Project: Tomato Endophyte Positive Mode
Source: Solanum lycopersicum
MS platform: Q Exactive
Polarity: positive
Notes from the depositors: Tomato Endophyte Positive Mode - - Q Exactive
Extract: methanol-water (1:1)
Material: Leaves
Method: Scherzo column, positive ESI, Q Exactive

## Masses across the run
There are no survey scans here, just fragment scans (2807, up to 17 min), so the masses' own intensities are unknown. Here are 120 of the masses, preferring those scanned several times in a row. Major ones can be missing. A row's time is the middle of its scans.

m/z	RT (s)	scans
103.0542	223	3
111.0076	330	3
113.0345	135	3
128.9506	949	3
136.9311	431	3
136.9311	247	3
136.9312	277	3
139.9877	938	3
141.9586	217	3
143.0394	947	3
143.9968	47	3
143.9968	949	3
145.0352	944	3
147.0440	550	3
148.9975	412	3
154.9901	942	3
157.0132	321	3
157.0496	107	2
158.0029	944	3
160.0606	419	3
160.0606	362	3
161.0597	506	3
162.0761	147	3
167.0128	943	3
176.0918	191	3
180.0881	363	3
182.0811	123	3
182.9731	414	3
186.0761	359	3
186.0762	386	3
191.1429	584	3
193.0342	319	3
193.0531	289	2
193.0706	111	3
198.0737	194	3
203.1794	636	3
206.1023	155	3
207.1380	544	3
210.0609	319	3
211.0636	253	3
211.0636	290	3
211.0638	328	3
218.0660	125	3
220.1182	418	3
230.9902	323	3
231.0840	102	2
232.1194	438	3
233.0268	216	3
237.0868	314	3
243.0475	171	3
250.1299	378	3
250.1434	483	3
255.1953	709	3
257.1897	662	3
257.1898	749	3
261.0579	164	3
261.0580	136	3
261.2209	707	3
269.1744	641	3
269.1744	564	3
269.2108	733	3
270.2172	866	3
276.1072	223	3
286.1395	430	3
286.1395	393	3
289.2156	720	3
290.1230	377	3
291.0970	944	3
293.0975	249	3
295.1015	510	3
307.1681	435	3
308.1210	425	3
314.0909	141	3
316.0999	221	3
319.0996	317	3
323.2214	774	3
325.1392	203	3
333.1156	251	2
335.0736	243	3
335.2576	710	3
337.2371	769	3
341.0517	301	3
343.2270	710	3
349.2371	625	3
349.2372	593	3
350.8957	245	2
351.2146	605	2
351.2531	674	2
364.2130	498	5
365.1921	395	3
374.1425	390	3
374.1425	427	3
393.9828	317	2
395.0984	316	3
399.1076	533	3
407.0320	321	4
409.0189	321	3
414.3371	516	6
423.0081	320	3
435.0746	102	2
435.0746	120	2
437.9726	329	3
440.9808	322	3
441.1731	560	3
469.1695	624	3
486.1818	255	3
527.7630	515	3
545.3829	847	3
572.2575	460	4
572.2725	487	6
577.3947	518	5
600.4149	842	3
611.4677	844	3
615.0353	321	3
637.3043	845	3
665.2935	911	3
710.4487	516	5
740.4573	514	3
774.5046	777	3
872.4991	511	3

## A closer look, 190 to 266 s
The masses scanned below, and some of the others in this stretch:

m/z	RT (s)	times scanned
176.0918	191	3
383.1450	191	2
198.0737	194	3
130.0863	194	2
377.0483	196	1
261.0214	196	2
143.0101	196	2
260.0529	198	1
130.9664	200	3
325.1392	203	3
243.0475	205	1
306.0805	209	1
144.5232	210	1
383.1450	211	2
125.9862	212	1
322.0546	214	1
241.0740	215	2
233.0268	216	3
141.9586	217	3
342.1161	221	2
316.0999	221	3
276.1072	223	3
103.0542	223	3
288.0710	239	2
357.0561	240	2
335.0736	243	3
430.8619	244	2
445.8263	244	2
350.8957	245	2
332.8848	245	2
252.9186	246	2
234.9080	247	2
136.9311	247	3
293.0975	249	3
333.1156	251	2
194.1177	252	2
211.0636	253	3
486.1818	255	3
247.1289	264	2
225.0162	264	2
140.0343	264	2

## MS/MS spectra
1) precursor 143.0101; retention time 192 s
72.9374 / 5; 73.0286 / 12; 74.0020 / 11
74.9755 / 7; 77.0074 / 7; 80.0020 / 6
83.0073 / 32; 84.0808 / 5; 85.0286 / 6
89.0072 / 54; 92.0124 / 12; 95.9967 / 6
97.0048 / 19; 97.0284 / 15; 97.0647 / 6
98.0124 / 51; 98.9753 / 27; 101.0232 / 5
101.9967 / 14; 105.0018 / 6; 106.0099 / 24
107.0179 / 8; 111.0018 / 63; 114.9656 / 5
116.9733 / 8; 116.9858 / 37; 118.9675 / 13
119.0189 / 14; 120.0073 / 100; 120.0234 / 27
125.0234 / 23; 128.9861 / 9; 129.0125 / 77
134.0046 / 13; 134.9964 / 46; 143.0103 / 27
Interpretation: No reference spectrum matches. No formula scored well. Neutral losses: CH2O2 to 97.0048.

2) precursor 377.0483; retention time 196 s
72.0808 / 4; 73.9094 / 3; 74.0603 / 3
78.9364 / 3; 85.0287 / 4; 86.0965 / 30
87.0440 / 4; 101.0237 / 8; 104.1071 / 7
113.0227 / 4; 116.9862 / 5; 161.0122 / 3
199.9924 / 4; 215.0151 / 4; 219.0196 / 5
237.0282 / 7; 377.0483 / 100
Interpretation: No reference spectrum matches. No formula scored well. Fragments with one fitting formula: 113.0227 C5H5O3+, 104.1071 C5H14NO+, 101.0237 C4H5O3+, 87.0440 C4H7O2+, 86.0965 C5H12N+, 85.0287 C4H5O2+, 74.0603 C3H8NO+, 72.0808 C4H10N+. Commonly read as 104.1071 (choline), 86.0965 (leucine or isoleucine immonium), though other structures fit.

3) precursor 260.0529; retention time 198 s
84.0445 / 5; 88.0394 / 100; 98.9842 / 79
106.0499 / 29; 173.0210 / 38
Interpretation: [M+H]+ of C6H14NO8P, probably glycero-3-phosphoserine, NC(COP(=O)(O)OCC(O)CO)C(=O)O. Estimated probability 0.75. Class: Glycerophospholipids.
Ranked candidates for C6H14NO8P [M+H]+:
- glycero-3-phosphoserine, NC(COP(=O)(O)OCC(O)CO)C(=O)O (75%)
- NC(COP(=O)(O)OC(CO)CO)C(=O)O (5%)
- other (20%)
Assigned peaks:
- 173.0210 = C3H10O6P+ (C3H5NO2 lost)
- 106.0499 = C3H8NO3+
- 98.9842 = H4O4P+
- 88.0394 = C3H6NO2+
- 84.0445 = C4H6NO+

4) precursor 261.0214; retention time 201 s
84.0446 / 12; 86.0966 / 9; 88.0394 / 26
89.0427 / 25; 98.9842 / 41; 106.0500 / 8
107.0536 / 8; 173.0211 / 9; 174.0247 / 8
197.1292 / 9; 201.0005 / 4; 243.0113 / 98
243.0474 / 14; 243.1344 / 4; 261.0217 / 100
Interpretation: Likely formula C7H10O9 ([M+Na]+, ion C7H10NaO9+). This scan alone may not settle the call. Estimated probability 0.85.
Assigned peaks:
- 261.0217 = precursor
- 243.0113 = C7H8NaO8+ (H2O lost)
- 201.0005 = C5H6NaO7+ (C2H4O2 lost)

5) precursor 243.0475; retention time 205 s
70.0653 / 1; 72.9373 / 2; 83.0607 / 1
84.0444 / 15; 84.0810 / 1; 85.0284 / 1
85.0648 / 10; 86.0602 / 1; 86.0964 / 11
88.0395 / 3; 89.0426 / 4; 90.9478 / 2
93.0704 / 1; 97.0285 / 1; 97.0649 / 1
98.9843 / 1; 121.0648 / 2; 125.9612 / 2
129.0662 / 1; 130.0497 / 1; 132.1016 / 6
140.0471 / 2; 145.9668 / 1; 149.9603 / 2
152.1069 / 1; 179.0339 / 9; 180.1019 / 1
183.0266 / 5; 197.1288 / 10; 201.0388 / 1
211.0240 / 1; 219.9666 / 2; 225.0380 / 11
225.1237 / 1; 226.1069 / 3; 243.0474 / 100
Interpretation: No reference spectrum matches. No formula scored well. Neutral losses: H2O to 225.0380, C2H4O2 to 183.0266. Fragments with one fitting formula: 97.0285 C5H5O2+, 88.0395 C3H6NO2+, 85.0648 C5H9O+, 85.0284 C4H5O2+, 84.0444 C4H6NO+. Commonly read as 84.0444 (glutamate or glutamine fragment), though other structures fit.

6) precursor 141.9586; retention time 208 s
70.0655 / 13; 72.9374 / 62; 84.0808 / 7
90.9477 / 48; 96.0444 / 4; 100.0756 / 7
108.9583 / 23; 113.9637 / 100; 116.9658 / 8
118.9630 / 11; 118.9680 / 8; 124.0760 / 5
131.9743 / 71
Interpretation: Likely inorganic or metal-containing ion. Estimated probability 0.80.

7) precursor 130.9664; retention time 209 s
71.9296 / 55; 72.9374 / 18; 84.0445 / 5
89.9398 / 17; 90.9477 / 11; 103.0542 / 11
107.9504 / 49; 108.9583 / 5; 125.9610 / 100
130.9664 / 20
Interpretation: Likely inorganic or metal-containing ion. Estimated probability 0.80.

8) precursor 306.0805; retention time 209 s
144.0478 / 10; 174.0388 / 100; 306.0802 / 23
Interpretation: Tentative composition C10H13N5NaO5+. This ion alone may not settle the call. Estimated probability 0.67.
Assigned peaks:
- 306.0802 = precursor
- 174.0388 = C5H5N5NaO+

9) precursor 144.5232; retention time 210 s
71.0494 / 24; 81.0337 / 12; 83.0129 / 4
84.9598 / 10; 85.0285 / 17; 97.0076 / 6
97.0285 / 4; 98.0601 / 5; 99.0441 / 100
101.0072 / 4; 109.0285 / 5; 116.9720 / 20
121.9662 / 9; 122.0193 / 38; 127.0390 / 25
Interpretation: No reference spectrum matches. No formula scored well.

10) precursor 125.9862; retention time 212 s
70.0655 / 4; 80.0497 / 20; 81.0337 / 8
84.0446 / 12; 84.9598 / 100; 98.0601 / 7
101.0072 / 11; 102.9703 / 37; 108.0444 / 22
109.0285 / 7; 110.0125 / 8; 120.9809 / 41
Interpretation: Likely calcium adduct ion: CaC3H4NO2+. Estimated probability 0.65.

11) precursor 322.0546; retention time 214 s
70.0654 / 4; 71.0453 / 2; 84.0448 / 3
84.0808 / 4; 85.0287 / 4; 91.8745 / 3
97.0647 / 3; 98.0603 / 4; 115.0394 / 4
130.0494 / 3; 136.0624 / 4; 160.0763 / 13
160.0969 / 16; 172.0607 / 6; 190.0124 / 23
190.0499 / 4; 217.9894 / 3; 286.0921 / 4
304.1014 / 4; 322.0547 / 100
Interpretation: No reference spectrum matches. No formula scored well. Neutral losses: C5H8O4 to 190.0124. Fragments with one fitting formula: 172.0607 C7H10NO4+, 130.0494 C5H8NO3+, 115.0394 C5H7O3+, 98.0603 C5H8NO+, 97.0647 C6H9O+, 85.0287 C4H5O2+, 84.0808 C5H10N+, 84.0448 C4H6NO+, 70.0654 C4H8N+. Commonly read as 84.0808 (lysine or pipecolate immonium), 70.0654 (proline immonium), though other structures fit.

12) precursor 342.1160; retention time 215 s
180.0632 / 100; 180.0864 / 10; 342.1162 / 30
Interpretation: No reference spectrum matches. Candidate ion formulas, none certain: C13H21NNaO8+ 0.62. Top candidate: [M+Na]+ of C13H21NO8. Assuming C13H21NNaO8+: assigned product ions: 180.0864 C6H14NO5+, 180.0632 C7H11NNaO3+. Neutral losses: C6H10O5 to 180.0632.

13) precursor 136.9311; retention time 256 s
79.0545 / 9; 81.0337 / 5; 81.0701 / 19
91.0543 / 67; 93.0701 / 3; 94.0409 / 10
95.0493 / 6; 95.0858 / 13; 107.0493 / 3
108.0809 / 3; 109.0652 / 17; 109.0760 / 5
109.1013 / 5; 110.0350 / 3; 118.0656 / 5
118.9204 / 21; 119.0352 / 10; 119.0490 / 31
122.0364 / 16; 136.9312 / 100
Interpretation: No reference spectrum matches. No formula scored well. Neutral losses: H2O to 118.9204.

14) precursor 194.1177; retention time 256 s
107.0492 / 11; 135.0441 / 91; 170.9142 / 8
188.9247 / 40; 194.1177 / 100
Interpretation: [M]+ of C11H16NO2; best candidate, uncertain: (4-carboxyphenyl)methyl-trimethylazanium, C[N+](C)(C)Cc1ccc(C(=O)O)cc1. Estimated probability 0.53.
Ranked candidates for C11H16NO2 [M]+:
- (4-carboxyphenyl)methyl-trimethylazanium, C[N+](C)(C)Cc1ccc(C(=O)O)cc1 (53%)
- (3-carboxyphenyl)methyl-trimethylazanium, C[N+](C)(C)Cc1cccc(C(=O)O)c1 (3%)
- other (44%)
Assigned peaks:
- 194.1177 = precursor
- 135.0441 = C8H7O2+ (C3H9N lost)
- 107.0492 = C7H7O+ (C4H9NO lost)

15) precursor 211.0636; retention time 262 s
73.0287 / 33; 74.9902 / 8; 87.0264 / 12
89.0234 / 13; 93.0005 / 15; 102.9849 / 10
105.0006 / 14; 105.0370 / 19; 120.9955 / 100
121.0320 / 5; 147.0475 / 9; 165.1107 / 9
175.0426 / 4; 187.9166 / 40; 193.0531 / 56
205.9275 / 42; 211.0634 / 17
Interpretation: Likely formula C7H14O5S ([M+H]+, ion C7H15O5S+). Estimated probability 0.90.
Assigned peaks:
- 211.0634 = precursor
- 193.0531 = C7H13O4S+ (H2O lost)
- 175.0426 = C7H11O3S+ (2 H2O lost)
- 147.0475 = C6H11O2S+ (CH2O2 + H2O lost)
- 121.0320 = C4H9O2S+ (C3H6O3 lost)
- 120.9955 = C3H5O3S+ (C4H10O2 lost)
- 105.0370 = C4H9OS+
- 105.0006 = C3H5O2S+
- 102.9849 = C3H3O2S+
- 93.0005 = C2H5O2S+
- 89.0234 = C3H5O3+
- 87.0264 = C4H7S+
- 74.9902 = C2H3OS+
- 73.0287 = C3H5O2+

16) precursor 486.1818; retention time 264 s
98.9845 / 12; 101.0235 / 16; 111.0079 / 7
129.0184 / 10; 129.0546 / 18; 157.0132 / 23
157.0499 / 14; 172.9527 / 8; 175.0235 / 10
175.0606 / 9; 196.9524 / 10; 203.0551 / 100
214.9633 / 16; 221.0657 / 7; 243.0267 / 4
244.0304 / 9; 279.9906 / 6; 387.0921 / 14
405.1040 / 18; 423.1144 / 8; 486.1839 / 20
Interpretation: Likely formula C18H28O14 ([M+NH4]+, ion C18H32NO14+). Estimated probability 0.83.
Assigned peaks:
- 486.1839 = precursor
- 423.1144 = C16H23O13+
- 405.1040 = C16H21O12+
- 387.0921 = C16H19O11+
- 244.0304 = C5H10NO10+
- 221.0657 = C8H13O7+
- 203.0551 = C8H11O6+
- 175.0606 = C7H11O5+
- 175.0235 = C6H7O6+
- 157.0499 = C7H9O4+
- 157.0132 = C6H5O5+
- 129.0546 = C6H9O3+
- 129.0184 = C5H5O4+
- 111.0079 = C5H3O3+
- 101.0235 = C4H5O3+

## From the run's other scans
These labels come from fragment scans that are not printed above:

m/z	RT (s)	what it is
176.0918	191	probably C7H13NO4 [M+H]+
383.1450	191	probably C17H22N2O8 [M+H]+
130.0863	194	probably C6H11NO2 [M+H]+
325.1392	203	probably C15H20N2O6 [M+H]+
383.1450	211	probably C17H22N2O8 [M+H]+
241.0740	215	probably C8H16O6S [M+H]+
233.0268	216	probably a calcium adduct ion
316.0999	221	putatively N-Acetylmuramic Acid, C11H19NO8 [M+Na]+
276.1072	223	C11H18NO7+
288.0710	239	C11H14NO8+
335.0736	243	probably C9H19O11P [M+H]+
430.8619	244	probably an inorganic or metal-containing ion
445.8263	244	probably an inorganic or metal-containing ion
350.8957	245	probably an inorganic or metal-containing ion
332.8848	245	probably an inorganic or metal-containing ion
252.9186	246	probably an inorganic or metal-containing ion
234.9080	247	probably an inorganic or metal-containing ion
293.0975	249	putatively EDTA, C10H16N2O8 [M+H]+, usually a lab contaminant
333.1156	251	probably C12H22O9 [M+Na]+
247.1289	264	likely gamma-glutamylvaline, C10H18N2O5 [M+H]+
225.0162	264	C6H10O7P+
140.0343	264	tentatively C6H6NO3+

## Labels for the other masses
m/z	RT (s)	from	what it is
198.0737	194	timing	probably [M+Na]+ of the molecule that gives 176.0918 (C7H13NO4)
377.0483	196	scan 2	no label
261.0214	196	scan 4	probably C7H10O9 [M+Na]+
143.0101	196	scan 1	no label
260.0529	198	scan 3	likely glycero-3-phosphoserine, C6H14NO8P [M+H]+
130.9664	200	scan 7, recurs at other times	probably an inorganic or metal-containing ion (perhaps background, or a peak's tail)
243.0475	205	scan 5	no label
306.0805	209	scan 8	tentatively C10H13N5NaO5+
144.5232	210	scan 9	no label
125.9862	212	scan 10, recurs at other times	probably a calcium adduct ion (perhaps background, or a peak's tail)
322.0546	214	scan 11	no label
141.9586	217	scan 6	probably an inorganic or metal-containing ion
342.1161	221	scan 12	no label
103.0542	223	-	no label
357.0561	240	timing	probably [M+Na]+ of the molecule that gives 335.0736 (C9H19O11P)
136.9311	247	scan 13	no label
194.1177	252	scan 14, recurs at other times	tentatively (4-carboxyphenyl)methyl-trimethylazanium, C11H16NO2 [M]+, usually a lab contaminant (perhaps background, or a peak's tail)
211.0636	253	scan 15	probably C7H14O5S [M+H]+
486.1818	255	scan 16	probably C18H28O14 [M+NH4]+

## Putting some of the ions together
- At 191 s, 2 masses probably come from one molecule, C7H13NO4: 176.0918 [M+H]+ and 198.0737 [M+Na]+.
- At 243 s, 2 masses probably come from one molecule, C9H19O11P: 335.0736 [M+H]+ and 357.0561 [M+Na]+.